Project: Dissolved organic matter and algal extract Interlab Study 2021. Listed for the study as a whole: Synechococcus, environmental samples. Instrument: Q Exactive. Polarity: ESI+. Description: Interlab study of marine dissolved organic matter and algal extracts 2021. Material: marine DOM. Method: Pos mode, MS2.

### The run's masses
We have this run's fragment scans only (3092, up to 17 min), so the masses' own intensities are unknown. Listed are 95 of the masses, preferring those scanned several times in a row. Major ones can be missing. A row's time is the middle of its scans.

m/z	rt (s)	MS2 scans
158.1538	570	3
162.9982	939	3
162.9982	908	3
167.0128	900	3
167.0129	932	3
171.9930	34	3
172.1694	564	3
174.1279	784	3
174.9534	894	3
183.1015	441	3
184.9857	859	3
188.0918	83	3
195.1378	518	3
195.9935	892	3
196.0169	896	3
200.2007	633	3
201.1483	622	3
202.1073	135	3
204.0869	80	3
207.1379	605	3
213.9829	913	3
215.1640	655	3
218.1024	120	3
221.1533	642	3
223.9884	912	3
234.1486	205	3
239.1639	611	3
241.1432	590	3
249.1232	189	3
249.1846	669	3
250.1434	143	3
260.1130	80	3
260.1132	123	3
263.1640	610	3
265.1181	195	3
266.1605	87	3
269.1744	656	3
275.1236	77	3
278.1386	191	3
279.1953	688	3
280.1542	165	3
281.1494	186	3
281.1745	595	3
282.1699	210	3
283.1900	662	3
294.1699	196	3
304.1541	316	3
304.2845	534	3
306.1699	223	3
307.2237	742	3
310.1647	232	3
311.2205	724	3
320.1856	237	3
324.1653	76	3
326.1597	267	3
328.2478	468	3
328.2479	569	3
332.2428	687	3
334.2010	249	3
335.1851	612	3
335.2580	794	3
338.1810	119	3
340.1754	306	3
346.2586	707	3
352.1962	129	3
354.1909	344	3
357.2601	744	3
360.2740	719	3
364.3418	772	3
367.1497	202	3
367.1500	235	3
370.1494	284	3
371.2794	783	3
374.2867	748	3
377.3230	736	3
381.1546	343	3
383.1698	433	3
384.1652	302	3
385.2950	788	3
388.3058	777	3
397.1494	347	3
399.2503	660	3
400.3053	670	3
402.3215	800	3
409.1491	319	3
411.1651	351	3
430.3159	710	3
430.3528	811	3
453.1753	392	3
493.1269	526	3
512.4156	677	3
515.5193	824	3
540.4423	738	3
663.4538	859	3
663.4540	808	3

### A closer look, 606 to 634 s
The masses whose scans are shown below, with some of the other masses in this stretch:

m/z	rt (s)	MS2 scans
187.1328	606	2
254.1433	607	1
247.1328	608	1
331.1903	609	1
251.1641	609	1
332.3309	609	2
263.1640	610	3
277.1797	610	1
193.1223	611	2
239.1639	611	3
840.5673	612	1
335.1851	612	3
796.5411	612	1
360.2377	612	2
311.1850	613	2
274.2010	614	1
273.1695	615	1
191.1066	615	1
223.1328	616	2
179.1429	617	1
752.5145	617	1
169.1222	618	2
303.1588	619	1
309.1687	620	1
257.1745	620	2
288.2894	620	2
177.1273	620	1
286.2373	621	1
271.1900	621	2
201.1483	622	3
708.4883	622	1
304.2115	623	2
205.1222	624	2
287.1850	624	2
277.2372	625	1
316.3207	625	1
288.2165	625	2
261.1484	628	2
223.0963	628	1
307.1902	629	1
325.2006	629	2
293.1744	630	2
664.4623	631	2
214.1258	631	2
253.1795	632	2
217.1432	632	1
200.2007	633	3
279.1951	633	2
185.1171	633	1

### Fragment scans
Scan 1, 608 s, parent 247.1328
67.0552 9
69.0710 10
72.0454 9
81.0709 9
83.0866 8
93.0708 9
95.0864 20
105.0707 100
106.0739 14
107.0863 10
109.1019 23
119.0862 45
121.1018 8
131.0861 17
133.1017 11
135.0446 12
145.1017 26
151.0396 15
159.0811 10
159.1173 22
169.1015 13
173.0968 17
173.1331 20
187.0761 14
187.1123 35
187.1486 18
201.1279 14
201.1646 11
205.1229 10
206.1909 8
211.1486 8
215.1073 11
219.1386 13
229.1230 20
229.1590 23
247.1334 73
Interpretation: The ion is C15H19O3+.
Fragment ions:
- m/z 247.1334 C15H19O3+ (precursor)
- m/z 229.1230 C15H17O2+ (loss of H2O)
- m/z 219.1386 C14H19O2+ (loss of CO)
- m/z 215.1073 C14H15O2+ (loss of CH4O)
- m/z 205.1229 C13H17O2+ (loss of C2H2O)
- m/z 201.1279 C14H17O+ (loss of CH2O2)
- m/z 187.1123 C13H15O+ (loss of C2H4O2)
- m/z 187.0761 C12H11O2+ (loss of C3H8O)
- m/z 173.1331 C13H17+ (loss of C2H2O3)
- m/z 173.0968 C12H13O+ (loss of C3H6O2)
- m/z 169.1015 C13H13+ (loss of C2H6O3)
- m/z 159.1173 C12H15+ (loss of C3H4O3)
- m/z 159.0811 C11H11O+ (loss of C4H8O2)
- m/z 151.0396 C8H7O3+ (loss of C7H12)
- m/z 135.0446 C8H7O2+
- m/z 131.0861 C10H11+
- m/z 119.0862 C9H11+
- m/z 109.1019 C8H13+
- m/z 107.0863 C8H11+
- m/z 105.0707 C8H9+
- m/z 95.0864 C7H11+
- m/z 93.0708 C7H9+
- m/z 83.0866 C6H11+
- m/z 81.0709 C6H9+
- m/z 69.0710 C5H9+
- m/z 67.0552 C5H7+

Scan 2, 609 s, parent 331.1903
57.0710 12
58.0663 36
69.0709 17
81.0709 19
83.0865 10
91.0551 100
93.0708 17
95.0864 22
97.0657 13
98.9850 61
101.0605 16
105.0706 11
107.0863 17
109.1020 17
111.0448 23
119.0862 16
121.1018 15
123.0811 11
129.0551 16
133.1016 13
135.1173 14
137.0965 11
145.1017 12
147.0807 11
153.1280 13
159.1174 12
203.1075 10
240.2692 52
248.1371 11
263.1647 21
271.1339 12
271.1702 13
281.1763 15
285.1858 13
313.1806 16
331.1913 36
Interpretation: The ion is C20H27O4+.
Fragment ions:
- m/z 331.1913 C20H27O4+ (precursor)
- m/z 313.1806 C20H25O3+ (loss of H2O)
- m/z 285.1858 C19H25O2+ (loss of CH2O2)
- m/z 281.1763 C16H25O4+ (loss of C4H2)
- m/z 271.1702 C18H23O2+ (loss of C2H4O2)
- m/z 271.1339 C17H19O3+ (loss of C3H8O)
- m/z 263.1647 C16H23O3+ (loss of C4H4O)
- m/z 203.1075 C13H15O2+
- m/z 159.1174 C12H15+
- m/z 153.1280 C10H17O+
- m/z 147.0807 C10H11O+
- m/z 137.0965 C9H13O+
- m/z 135.1173 C10H15+
- m/z 129.0551 C6H9O3+
- m/z 119.0862 C9H11+
- m/z 111.0448 C6H7O2+
- m/z 109.1020 C8H13+
- m/z 107.0863 C8H11+
- m/z 105.0706 C8H9+
- m/z 101.0605 C5H9O2+
- m/z 97.0657 C6H9O+
- m/z 95.0864 C7H11+
- m/z 93.0708 C7H9+
- m/z 91.0551 C7H7+
- m/z 83.0865 C6H11+
- m/z 81.0709 C6H9+
- m/z 69.0709 C5H9+
- m/z 57.0710 C4H9+

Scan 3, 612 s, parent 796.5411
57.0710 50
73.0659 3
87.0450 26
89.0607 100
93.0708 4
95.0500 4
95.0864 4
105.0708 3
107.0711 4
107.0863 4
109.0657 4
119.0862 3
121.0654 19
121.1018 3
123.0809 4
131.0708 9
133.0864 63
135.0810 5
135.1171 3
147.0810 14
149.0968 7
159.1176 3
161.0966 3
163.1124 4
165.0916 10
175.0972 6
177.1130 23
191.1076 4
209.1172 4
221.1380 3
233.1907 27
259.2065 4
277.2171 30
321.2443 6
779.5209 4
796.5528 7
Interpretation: Ion C40H78NO14+, likely [M+NH4]+ of C40H74O14; structure open. Likely class: Benzene and substituted derivatives.
Candidates for C40H74O14 [M+NH4]+, with the chance of each:
- Triton X-100.13, CC(C)(C)CC(C)(C)c1ccc(OCCOCCOCCOCCOCCOCCOCCOCCOCCOCCOCCOCCOCCO)cc1 (48%)
- CCCCCCCCc1ccc(OCCOCCOCCOCCOCCOCCOCCOCCOCCOCCOCCOCCOCCO)cc1 (15%)
- not listed (37%)
Fragment ions:
- m/z 796.5528 C40H78NO14+ (precursor)
- m/z 779.5209 C40H75O14+ (loss of NH3)
- m/z 321.2443 C20H33O3+
- m/z 277.2171 C18H29O2+
- m/z 259.2065 C18H27O+
- m/z 233.1907 C16H25O+
- m/z 191.1076 C12H15O2+
- m/z 177.1130 C8H17O4+
- m/z 175.0972 C8H15O4+
- m/z 165.0916 C10H13O2+
- m/z 149.0968 C10H13O+
- m/z 147.0810 C10H11O+
- m/z 131.0708 C6H11O3+
- m/z 121.0654 C8H9O+
- m/z 89.0607 C4H9O2+
- m/z 87.0450 C4H7O2+
- m/z 57.0710 C4H9+

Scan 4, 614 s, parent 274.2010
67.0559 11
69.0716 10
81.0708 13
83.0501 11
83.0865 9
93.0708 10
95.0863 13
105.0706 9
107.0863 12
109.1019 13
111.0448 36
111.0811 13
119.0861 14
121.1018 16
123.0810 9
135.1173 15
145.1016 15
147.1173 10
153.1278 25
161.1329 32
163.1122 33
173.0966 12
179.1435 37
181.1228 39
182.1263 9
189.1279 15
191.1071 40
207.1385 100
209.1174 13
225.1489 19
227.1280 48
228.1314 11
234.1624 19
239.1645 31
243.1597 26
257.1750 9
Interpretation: Ion C14H28NO4+, likely [M+NH4]+ of C14H24O4; structure open.
Fragment ions:
- m/z 257.1750 C14H25O4+ (loss of NH3)
- m/z 243.1597 C13H23O4+ (loss of CH5N)
- m/z 239.1645 C14H23O3+ (loss of H2O + NH3)
- m/z 225.1489 C13H21O3+
- m/z 207.1385 C13H19O2+
- m/z 189.1279 C13H17O+
- m/z 181.1228 C11H17O2+
- m/z 179.1435 C12H19O+
- m/z 163.1122 C11H15O+
- m/z 161.1329 C12H17+
- m/z 153.1278 C10H17O+
- m/z 147.1173 C11H15+
- m/z 135.1173 C10H15+
- m/z 119.0861 C9H11+
- m/z 111.0811 C7H11O+
- m/z 111.0448 C6H7O2+
- m/z 109.1019 C8H13+
- m/z 107.0863 C8H11+
- m/z 105.0706 C8H9+
- m/z 95.0863 C7H11+
- m/z 93.0708 C7H9+
- m/z 83.0865 C6H11+
- m/z 83.0501 C5H7O+
- m/z 81.0708 C6H9+

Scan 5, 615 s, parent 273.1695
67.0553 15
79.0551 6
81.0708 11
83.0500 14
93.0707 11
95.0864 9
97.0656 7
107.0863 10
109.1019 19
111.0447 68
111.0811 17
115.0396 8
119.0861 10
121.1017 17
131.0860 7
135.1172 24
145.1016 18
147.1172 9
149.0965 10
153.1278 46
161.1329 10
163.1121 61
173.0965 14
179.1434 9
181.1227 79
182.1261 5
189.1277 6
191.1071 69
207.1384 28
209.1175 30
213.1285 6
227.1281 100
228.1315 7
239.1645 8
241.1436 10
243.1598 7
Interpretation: Ion C14H25O5+, likely [M+H]+ of C14H24O5; structure open.
Fragment ions:
- m/z 243.1598 C13H23O4+ (loss of CH2O)
- m/z 241.1436 C13H21O4+ (loss of CH4O)
- m/z 227.1281 C12H19O4+ (loss of C2H6O)
- m/z 209.1175 C12H17O3+
- m/z 207.1384 C13H19O2+
- m/z 191.1071 C12H15O2+
- m/z 189.1277 C13H17O+
- m/z 181.1227 C11H17O2+ (loss of C3H8O3)
- m/z 179.1434 C12H19O+ (loss of C2H6O4)
- m/z 173.0965 C12H13O+
- m/z 163.1121 C11H15O+
- m/z 161.1329 C12H17+
- m/z 153.1278 C10H17O+
- m/z 149.0965 C10H13O+
- m/z 147.1172 C11H15+
- m/z 135.1172 C10H15+
- m/z 131.0860 C10H11+
- m/z 119.0861 C9H11+
- m/z 115.0396 C5H7O3+
- m/z 111.0811 C7H11O+
- m/z 111.0447 C6H7O2+
- m/z 109.1019 C8H13+
- m/z 107.0863 C8H11+
- m/z 97.0656 C6H9O+
- m/z 95.0864 C7H11+
- m/z 93.0707 C7H9+
- m/z 83.0500 C5H7O+
- m/z 81.0708 C6H9+
- m/z 79.0551 C6H7+
- m/z 67.0553 C5H7+

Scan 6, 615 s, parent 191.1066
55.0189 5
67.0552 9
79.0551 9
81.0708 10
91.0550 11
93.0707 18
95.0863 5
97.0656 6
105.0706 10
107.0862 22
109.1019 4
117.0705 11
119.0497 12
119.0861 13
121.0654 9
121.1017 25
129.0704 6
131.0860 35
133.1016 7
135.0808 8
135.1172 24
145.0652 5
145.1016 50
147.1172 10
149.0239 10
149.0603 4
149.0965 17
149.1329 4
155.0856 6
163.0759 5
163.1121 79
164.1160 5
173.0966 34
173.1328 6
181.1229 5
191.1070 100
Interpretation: The ion is C12H15O2+.
Fragment ions:
- m/z 191.1070 C12H15O2+ (precursor)
- m/z 173.0966 C12H13O+ (loss of H2O)
- m/z 163.1121 C11H15O+ (loss of CO)
- m/z 163.0759 C10H11O2+ (loss of C2H4)
- m/z 155.0856 C12H11+ (loss of 2 H2O)
- m/z 149.0965 C10H13O+ (loss of C2H2O)
- m/z 149.0603 C9H9O2+ (loss of C3H6)
- m/z 147.1172 C11H15+ (loss of CO2)
- m/z 145.0652 C10H9O+ (loss of C2H6O)
- m/z 135.1172 C10H15+ (loss of C2O2)
- m/z 131.0860 C10H11+ (loss of C2H4O2)
- m/z 129.0704 C10H9+ (loss of C2H6O2)
- m/z 121.0654 C8H9O+ (loss of C4H6O)
- m/z 119.0861 C9H11+ (loss of C3H4O2)
- m/z 119.0497 C8H7O+ (loss of C4H8O)
- m/z 117.0705 C9H9+ (loss of C3H6O2)
- m/z 109.1019 C8H13+ (loss of C4H2O2)
- m/z 107.0862 C8H11+ (loss of C4H4O2)
- m/z 105.0706 C8H9+ (loss of C4H6O2)
- m/z 97.0656 C6H9O+ (loss of C6H6O)
- m/z 95.0863 C7H11+ (loss of C5H4O2)
- m/z 93.0707 C7H9+ (loss of C5H6O2)
- m/z 91.0550 C7H7+
- m/z 81.0708 C6H9+
- m/z 79.0551 C6H7+
- m/z 67.0552 C5H7+
- m/z 55.0189 C3H3O+

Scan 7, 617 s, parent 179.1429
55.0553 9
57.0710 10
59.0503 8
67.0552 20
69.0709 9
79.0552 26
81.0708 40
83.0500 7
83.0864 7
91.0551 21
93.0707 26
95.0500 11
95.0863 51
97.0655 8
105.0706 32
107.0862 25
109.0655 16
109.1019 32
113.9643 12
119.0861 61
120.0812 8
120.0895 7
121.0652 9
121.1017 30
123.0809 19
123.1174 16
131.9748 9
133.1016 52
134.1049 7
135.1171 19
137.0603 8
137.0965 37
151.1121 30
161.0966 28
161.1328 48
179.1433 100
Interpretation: Level 4: C12H19O+.
Fragment ions:
- m/z 179.1433 C12H19O+ (precursor)
- m/z 161.1328 C12H17+ (loss of H2O)
- m/z 151.1121 C10H15O+ (loss of C2H4)
- m/z 137.0965 C9H13O+ (loss of C3H6)
- m/z 135.1171 C10H15+ (loss of C2H4O)
- m/z 123.1174 C9H15+ (loss of C3H4O)
- m/z 121.0652 C8H9O+ (loss of C4H10)
- m/z 119.0861 C9H11+ (loss of C3H8O)
- m/z 109.1019 C8H13+ (loss of C4H6O)
- m/z 109.0655 C7H9O+ (loss of C5H10)
- m/z 107.0862 C8H11+ (loss of C4H8O)
- m/z 105.0706 C8H9+ (loss of C4H10O)
- m/z 97.0655 C6H9O+ (loss of C6H10)
- m/z 95.0863 C7H11+ (loss of C5H8O)
- m/z 95.0500 C6H7O+ (loss of C6H12)
- m/z 93.0707 C7H9+ (loss of C5H10O)
- m/z 91.0551 C7H7+ (loss of C5H12O)
- m/z 83.0864 C6H11+ (loss of C6H8O)
- m/z 83.0500 C5H7O+ (loss of C7H12)
- m/z 81.0708 C6H9+ (loss of C6H10O)
- m/z 79.0552 C6H7+
- m/z 69.0709 C5H9+
- m/z 67.0552 C5H7+
- m/z 59.0503 C3H7O+
- m/z 57.0710 C4H9+
- m/z 55.0553 C4H7+

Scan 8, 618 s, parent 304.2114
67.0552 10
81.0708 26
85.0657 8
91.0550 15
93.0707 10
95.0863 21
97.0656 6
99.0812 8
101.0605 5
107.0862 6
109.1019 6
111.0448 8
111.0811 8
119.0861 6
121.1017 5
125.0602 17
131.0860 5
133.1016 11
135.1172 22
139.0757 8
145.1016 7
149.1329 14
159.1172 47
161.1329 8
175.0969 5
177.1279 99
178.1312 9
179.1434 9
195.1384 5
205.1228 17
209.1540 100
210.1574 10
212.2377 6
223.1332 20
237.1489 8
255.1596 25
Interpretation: Ion C15H30NO5+, likely [M+NH4]+ of C15H26O5; structure open.
Fragment ions:
- m/z 255.1596 C14H23O4+
- m/z 237.1489 C14H21O3+
- m/z 223.1332 C13H19O3+
- m/z 209.1540 C13H21O2+
- m/z 205.1228 C13H17O2+
- m/z 195.1384 C12H19O2+
- m/z 179.1434 C12H19O+
- m/z 177.1279 C12H17O+
- m/z 175.0969 C8H15O4+
- m/z 161.1329 C12H17+
- m/z 159.1172 C12H15+
- m/z 149.1329 C11H17+
- m/z 139.0757 C8H11O2+
- m/z 135.1172 C10H15+
- m/z 131.0860 C10H11+
- m/z 125.0602 C7H9O2+
- m/z 119.0861 C9H11+
- m/z 111.0811 C7H11O+
- m/z 111.0448 C6H7O2+
- m/z 109.1019 C8H13+
- m/z 107.0862 C8H11+
- m/z 101.0605 C5H9O2+
- m/z 99.0812 C6H11O+
- m/z 97.0656 C6H9O+
- m/z 95.0863 C7H11+
- m/z 93.0707 C7H9+
- m/z 91.0550 C7H7+
- m/z 85.0657 C5H9O+
- m/z 81.0708 C6H9+
- m/z 67.0552 C5H7+

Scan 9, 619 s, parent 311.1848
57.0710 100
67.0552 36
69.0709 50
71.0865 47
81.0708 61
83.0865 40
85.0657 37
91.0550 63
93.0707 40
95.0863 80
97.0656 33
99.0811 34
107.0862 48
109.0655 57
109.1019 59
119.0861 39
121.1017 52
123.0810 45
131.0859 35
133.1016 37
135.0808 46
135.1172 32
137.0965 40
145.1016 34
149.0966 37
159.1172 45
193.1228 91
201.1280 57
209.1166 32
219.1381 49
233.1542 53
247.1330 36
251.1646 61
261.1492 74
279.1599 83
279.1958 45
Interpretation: Ion C17H27O5+, likely [M+H]+ of C17H26O5; structure open.
Fragment ions:
- m/z 279.1599 C16H23O4+ (loss of CH4O)
- m/z 261.1492 C16H21O3+
- m/z 251.1646 C15H23O3+ (loss of C2H4O2)
- m/z 247.1330 C15H19O3+
- m/z 233.1542 C15H21O2+ (loss of C2H6O3)
- m/z 219.1381 C14H19O2+ (loss of C3H8O3)
- m/z 201.1280 C14H17O+
- m/z 193.1228 C12H17O2+
- m/z 159.1172 C12H15+
- m/z 149.0966 C10H13O+
- m/z 137.0965 C9H13O+
- m/z 135.1172 C10H15+
- m/z 131.0859 C10H11+
- m/z 119.0861 C9H11+
- m/z 109.1019 C8H13+
- m/z 109.0655 C7H9O+
- m/z 107.0862 C8H11+
- m/z 99.0811 C6H11O+
- m/z 97.0656 C6H9O+
- m/z 95.0863 C7H11+
- m/z 93.0707 C7H9+
- m/z 91.0550 C7H7+
- m/z 85.0657 C5H9O+
- m/z 83.0865 C6H11+
- m/z 81.0708 C6H9+
- m/z 71.0865 C5H11+
- m/z 69.0709 C5H9+
- m/z 67.0552 C5H7+
- m/z 57.0710 C4H9+

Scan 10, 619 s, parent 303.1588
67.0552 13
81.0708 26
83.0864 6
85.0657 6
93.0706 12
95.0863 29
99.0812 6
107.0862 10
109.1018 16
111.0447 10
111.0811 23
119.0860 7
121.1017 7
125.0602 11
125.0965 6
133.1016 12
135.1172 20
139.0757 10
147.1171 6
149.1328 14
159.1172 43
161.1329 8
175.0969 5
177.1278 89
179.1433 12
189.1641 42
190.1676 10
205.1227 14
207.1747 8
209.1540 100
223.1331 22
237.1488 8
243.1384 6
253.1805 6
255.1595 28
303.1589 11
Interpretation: The ion is C18H23O4+.
Fragment ions:
- m/z 303.1589 C18H23O4+ (precursor)
- m/z 243.1384 C16H19O2+ (loss of C2H4O2)
- m/z 237.1488 C14H21O3+ (loss of C4H2O)
- m/z 223.1331 C13H19O3+ (loss of C5H4O)
- m/z 205.1227 C13H17O2+ (loss of C5H6O2)
- m/z 189.1641 C14H21+
- m/z 179.1433 C12H19O+
- m/z 177.1278 C12H17O+
- m/z 175.0969 C8H15O4+
- m/z 161.1329 C12H17+
- m/z 159.1172 C12H15+
- m/z 149.1328 C11H17+
- m/z 147.1171 C11H15+
- m/z 139.0757 C8H11O2+
- m/z 135.1172 C10H15+
- m/z 125.0965 C8H13O+
- m/z 125.0602 C7H9O2+
- m/z 119.0860 C9H11+
- m/z 111.0811 C7H11O+
- m/z 111.0447 C6H7O2+
- m/z 109.1018 C8H13+
- m/z 107.0862 C8H11+
- m/z 99.0812 C6H11O+
- m/z 95.0863 C7H11+
- m/z 93.0706 C7H9+
- m/z 85.0657 C5H9O+
- m/z 83.0864 C6H11+
- m/z 81.0708 C6H9+
- m/z 67.0552 C5H7+

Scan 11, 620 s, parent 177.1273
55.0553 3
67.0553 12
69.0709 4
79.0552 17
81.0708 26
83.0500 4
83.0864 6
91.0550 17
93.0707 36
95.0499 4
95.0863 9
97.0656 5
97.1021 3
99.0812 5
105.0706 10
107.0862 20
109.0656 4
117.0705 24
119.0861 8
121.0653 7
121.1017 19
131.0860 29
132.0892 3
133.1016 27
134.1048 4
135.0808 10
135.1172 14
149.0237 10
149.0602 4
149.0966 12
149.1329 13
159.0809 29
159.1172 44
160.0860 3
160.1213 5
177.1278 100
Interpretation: The ion is C12H17O+.
Fragment ions:
- m/z 177.1278 C12H17O+ (precursor)
- m/z 159.1172 C12H15+ (loss of H2O)
- m/z 149.1329 C11H17+ (loss of CO)
- m/z 149.0966 C10H13O+ (loss of C2H4)
- m/z 135.1172 C10H15+ (loss of C2H2O)
- m/z 131.0860 C10H11+ (loss of C2H6O)
- m/z 121.0653 C8H9O+ (loss of C4H8)
- m/z 119.0861 C9H11+ (loss of C3H6O)
- m/z 117.0705 C9H9+ (loss of C3H8O)
- m/z 109.0656 C7H9O+ (loss of C5H8)
- m/z 107.0862 C8H11+ (loss of C4H6O)
- m/z 105.0706 C8H9+ (loss of C4H8O)
- m/z 99.0812 C6H11O+ (loss of C6H6)
- m/z 97.1021 C7H13+ (loss of C5H4O)
- m/z 97.0656 C6H9O+ (loss of C6H8)
- m/z 95.0863 C7H11+ (loss of C5H6O)
- m/z 95.0499 C6H7O+ (loss of C6H10)
- m/z 93.0707 C7H9+ (loss of C5H8O)
- m/z 91.0550 C7H7+ (loss of C5H10O)
- m/z 83.0864 C6H11+ (loss of C6H6O)
- m/z 83.0500 C5H7O+ (loss of C7H10)
- m/z 81.0708 C6H9+ (loss of C6H8O)
- m/z 79.0552 C6H7+ (loss of C6H10O)
- m/z 69.0709 C5H9+
- m/z 67.0553 C5H7+
- m/z 55.0553 C4H7+

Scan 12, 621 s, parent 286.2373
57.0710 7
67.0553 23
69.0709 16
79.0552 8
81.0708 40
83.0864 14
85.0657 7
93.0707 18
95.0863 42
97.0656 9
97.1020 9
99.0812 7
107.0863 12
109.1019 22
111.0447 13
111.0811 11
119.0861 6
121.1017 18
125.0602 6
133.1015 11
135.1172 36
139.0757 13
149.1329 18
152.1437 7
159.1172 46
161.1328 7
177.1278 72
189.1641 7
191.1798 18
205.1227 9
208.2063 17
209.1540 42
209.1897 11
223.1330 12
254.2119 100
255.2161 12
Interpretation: Tentative composition C16H32NO3+.
Fragment ions:
- m/z 254.2119 C15H28NO2+ (loss of CH4O)
- m/z 209.1540 C13H21O2+
- m/z 208.2063 C14H26N+ (loss of C2H6O3)
- m/z 191.1798 C14H23+
- m/z 189.1641 C14H21+
- m/z 152.1437 C10H18N+
- m/z 149.1329 C11H17+
- m/z 139.0757 C8H11O2+
- m/z 135.1172 C10H15+
- m/z 125.0602 C7H9O2+
- m/z 119.0861 C9H11+
- m/z 111.0811 C7H11O+
- m/z 111.0447 C6H7O2+
- m/z 109.1019 C8H13+
- m/z 107.0863 C8H11+
- m/z 99.0812 C6H11O+
- m/z 97.1020 C7H13+
- m/z 97.0656 C6H9O+
- m/z 95.0863 C7H11+
- m/z 93.0707 C7H9+
- m/z 85.0657 C5H9O+
- m/z 83.0864 C6H11+
- m/z 81.0708 C6H9+
- m/z 79.0552 C6H7+
- m/z 69.0709 C5H9+
- m/z 67.0553 C5H7+
- m/z 57.0710 C4H9+

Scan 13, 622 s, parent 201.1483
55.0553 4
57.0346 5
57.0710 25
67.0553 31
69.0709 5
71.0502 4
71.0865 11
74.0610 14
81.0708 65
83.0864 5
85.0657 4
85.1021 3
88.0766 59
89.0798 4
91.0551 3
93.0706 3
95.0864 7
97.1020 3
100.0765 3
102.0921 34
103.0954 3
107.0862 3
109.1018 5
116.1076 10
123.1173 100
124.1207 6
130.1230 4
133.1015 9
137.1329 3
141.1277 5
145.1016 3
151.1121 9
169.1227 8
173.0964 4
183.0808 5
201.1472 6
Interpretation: Ion C11H21O3+, likely [M+H]+ of C11H20O3; structure open.
Fragment ions:
- m/z 201.1472 C11H21O3+ (precursor)
- m/z 169.1227 C10H17O2+ (loss of CH4O)
- m/z 151.1121 C10H15O+
- m/z 141.1277 C9H17O+ (loss of C2H4O2)
- m/z 123.1173 C9H15+ (loss of C2H6O3)
- m/z 109.1018 C8H13+ (loss of C3H8O3)
- m/z 95.0864 C7H11+
- m/z 83.0864 C6H11+
- m/z 81.0708 C6H9+
- m/z 71.0865 C5H11+
- m/z 71.0502 C4H7O+
- m/z 69.0709 C5H9+
- m/z 67.0553 C5H7+
- m/z 57.0710 C4H9+
- m/z 57.0346 C3H5O+

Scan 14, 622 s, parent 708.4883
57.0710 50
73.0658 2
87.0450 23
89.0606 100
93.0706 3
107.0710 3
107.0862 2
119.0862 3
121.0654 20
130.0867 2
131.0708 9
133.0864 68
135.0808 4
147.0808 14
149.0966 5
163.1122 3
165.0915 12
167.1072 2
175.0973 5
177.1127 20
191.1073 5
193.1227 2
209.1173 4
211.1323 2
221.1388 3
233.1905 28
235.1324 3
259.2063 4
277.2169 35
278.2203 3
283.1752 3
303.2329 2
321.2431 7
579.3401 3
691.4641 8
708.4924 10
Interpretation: Tentatively Octoxynol-11, CC(C)(C)CC(C)(C)c1ccc(OCCOCCOCCOCCOCCOCCOCCOCCOCCOCCOCCO)cc1 (C36H66O12, [M+NH4]+). Likely class: Benzene and substituted derivatives.
Candidates for C36H66O12 [M+NH4]+, with the chance of each:
- Octoxynol-11, CC(C)(C)CC(C)(C)c1ccc(OCCOCCOCCOCCOCCOCCOCCOCCOCCOCCOCCO)cc1 (65%)
- CCCCCCCCc1ccc(OCCOCCOCCOCCOCCOCCOCCOCCOCCOCCOCCO)cc1 (3%)
- not listed (32%)
Fragment ions:
- m/z 708.4924 C36H70NO12+ (precursor)
- m/z 691.4641 C36H67O12+ (loss of NH3)
- m/z 321.2431 C20H33O3+
- m/z 277.2169 C18H29O2+
- m/z 233.1905 C16H25O+
- m/z 191.1073 C12H15O2+
- m/z 177.1127 C8H17O4+
- m/z 175.0973 C8H15O4+
- m/z 165.0915 C10H13O2+
- m/z 149.0966 C10H13O+
- m/z 147.0808 C10H11O+
- m/z 131.0708 C6H11O3+
- m/z 121.0654 C8H9O+
- m/z 89.0606 C4H9O2+
- m/z 87.0450 C4H7O2+
- m/z 57.0710 C4H9+

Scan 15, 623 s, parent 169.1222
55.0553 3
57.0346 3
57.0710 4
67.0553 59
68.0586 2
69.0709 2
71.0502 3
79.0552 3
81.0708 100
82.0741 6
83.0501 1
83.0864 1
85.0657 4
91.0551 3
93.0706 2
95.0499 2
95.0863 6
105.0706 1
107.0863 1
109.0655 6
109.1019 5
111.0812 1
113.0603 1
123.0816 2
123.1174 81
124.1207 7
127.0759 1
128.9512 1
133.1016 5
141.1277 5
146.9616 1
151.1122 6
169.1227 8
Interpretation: The ion is C10H17O2+.
Fragment ions:
- m/z 169.1227 C10H17O2+ (precursor)
- m/z 151.1122 C10H15O+ (loss of H2O)
- m/z 141.1277 C9H17O+ (loss of CO)
- m/z 123.1174 C9H15+ (loss of CH2O2)
- m/z 109.1019 C8H13+ (loss of C2H4O2)
- m/z 109.0655 C7H9O+ (loss of C3H8O)
- m/z 95.0863 C7H11+ (loss of C3H6O2)
- m/z 85.0657 C5H9O+ (loss of C5H8O)
- m/z 81.0708 C6H9+ (loss of C4H8O2)
- m/z 67.0553 C5H7+
- m/z 57.0710 C4H9+

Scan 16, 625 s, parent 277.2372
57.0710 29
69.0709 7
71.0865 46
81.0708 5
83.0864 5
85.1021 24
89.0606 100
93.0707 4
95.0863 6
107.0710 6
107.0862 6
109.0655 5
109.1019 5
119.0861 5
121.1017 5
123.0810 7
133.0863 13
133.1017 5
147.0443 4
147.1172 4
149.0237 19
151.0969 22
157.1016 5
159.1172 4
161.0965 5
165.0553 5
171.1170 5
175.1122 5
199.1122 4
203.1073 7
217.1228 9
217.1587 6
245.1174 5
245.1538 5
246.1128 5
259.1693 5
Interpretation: Tentatively 2-[2-(2-nonoxyethoxy)ethoxy]ethanol, CCCCCCCCCOCCOCCOCCO (C15H32O4, [M+H]+).
Candidates for C15H32O4 [M+H]+, with the chance of each:
- 2-[2-(2-nonoxyethoxy)ethoxy]ethanol, CCCCCCCCCOCCOCCOCCO (56%)
- not listed (44%)
Fragment ions:
- m/z 151.0969 C6H15O4+
- m/z 147.1172 C11H15+
- m/z 119.0861 C9H11+
- m/z 109.1019 C8H13+
- m/z 109.0655 C7H9O+
- m/z 107.0862 C8H11+
- m/z 107.0710 C4H11O3+
- m/z 95.0863 C7H11+
- m/z 93.0707 C7H9+
- m/z 85.1021 C6H13+
- m/z 83.0864 C6H11+
- m/z 81.0708 C6H9+
- m/z 71.0865 C5H11+
- m/z 69.0709 C5H9+
- m/z 57.0710 C4H9+

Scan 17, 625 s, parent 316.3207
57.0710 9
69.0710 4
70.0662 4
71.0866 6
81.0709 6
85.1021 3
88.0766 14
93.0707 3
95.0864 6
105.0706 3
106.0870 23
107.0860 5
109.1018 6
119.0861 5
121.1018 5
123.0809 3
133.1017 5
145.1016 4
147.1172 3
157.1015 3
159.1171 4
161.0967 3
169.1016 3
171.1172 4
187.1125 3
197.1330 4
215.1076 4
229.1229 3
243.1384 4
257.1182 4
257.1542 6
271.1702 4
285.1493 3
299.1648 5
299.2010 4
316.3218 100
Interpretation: Tentative composition C19H42NO2+. A better scan would help confirm this.

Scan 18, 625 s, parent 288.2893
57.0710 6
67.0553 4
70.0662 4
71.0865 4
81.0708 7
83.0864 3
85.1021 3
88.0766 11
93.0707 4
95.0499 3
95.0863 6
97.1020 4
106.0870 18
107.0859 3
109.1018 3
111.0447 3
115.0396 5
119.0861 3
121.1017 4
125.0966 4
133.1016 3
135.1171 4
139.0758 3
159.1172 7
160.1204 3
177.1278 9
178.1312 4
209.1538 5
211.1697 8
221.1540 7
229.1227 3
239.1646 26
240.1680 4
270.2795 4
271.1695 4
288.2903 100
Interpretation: The ion is C17H38NO2+.

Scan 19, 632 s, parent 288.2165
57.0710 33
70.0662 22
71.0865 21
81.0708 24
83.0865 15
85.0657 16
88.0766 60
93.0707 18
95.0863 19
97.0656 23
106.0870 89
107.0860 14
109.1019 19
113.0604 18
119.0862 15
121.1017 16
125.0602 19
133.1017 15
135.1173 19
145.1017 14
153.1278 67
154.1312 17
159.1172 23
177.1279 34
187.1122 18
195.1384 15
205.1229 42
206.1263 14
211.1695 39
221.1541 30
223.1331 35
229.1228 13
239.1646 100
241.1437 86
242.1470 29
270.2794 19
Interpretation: The ion is C15H30NO4+.
Fragment ions:
- m/z 239.1646 C14H23O3+
- m/z 221.1541 C14H21O2+
- m/z 211.1695 C13H23O2+ (loss of C2H7NO2)
- m/z 195.1384 C12H19O2+
- m/z 177.1279 C12H17O+
- m/z 159.1172 C12H15+
- m/z 153.1278 C10H17O+
- m/z 135.1173 C10H15+
- m/z 125.0602 C7H9O2+
- m/z 119.0862 C9H11+
- m/z 113.0604 C6H9O2+
- m/z 109.1019 C8H13+
- m/z 107.0860 C8H11+
- m/z 97.0656 C6H9O+
- m/z 95.0863 C7H11+
- m/z 93.0707 C7H9+
- m/z 85.0657 C5H9O+
- m/z 83.0865 C6H11+
- m/z 81.0708 C6H9+
- m/z 71.0865 C5H11+
- m/z 57.0710 C4H9+

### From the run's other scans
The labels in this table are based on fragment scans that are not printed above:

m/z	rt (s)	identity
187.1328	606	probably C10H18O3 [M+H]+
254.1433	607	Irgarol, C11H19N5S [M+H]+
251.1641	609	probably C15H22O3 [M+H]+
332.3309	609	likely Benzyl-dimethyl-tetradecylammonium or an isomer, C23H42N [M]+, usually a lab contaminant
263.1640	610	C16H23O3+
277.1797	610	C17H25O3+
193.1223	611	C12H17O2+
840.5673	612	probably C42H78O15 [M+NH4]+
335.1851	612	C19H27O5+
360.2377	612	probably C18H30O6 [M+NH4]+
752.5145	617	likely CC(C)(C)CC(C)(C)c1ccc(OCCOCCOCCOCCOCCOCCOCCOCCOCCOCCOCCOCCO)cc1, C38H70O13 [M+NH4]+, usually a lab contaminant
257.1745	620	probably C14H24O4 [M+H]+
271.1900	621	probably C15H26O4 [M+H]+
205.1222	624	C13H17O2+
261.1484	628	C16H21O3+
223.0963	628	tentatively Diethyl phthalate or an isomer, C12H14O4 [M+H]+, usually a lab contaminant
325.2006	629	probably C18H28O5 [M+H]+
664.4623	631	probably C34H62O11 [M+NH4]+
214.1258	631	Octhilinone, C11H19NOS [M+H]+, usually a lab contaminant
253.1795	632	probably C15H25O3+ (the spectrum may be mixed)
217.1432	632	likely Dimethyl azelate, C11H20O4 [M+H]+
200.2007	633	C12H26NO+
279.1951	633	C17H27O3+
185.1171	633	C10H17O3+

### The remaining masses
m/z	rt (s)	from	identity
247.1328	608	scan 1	C15H19O3+
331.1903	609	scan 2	C20H27O4+
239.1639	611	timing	probably [M+H-H2O]+ of the molecule that gives 274.2010 (C14H24O4)
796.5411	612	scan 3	probably C40H74O14 [M+NH4]+
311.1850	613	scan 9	probably C17H26O5 [M+H]+
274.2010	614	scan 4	probably C14H24O4 [M+NH4]+
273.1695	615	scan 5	probably C14H24O5 [M+H]+
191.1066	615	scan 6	C12H15O2+
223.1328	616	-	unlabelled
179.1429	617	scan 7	C12H19O+
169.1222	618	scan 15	C10H17O2+
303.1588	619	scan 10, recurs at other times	C18H23O4+ (perhaps background, or a peak's tail)
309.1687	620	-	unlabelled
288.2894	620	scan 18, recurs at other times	probably C17H38NO2+ (perhaps background, or a peak's tail)
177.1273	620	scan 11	C12H17O+
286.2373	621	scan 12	tentatively C16H32NO3+
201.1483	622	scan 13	probably C11H20O3 [M+H]+
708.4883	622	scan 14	tentatively Octoxynol-11, C36H66O12 [M+NH4]+, usually a lab contaminant
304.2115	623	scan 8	probably C15H26O5 [M+NH4]+
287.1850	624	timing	probably [M+H]+ of the molecule that gives 304.2115 (C15H26O5)
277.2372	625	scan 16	tentatively 2-[2-(2-nonoxyethoxy)ethoxy]ethanol, C15H32O4 [M+H]+, usually a lab contaminant
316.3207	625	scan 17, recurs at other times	tentatively C19H42NO2+ (perhaps background, or a peak's tail)
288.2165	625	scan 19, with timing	probably [M+NH4]+ of the molecule that gives 271.1900 (C15H26O4)
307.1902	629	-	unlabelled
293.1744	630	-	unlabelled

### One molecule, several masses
- At 614 s, 2 masses probably come from one molecule, C14H24O4: 274.2010 [M+NH4]+ and 239.1639 [M+H-H2O]+.
- At 621 s, 2 masses probably come from one molecule, C15H26O4: 271.1900 [M+H]+ and 288.2165 [M+NH4]+.
- At 623 s, 2 masses probably come from one molecule, C15H26O5: 304.2115 [M+NH4]+ and 287.1850 [M+H]+.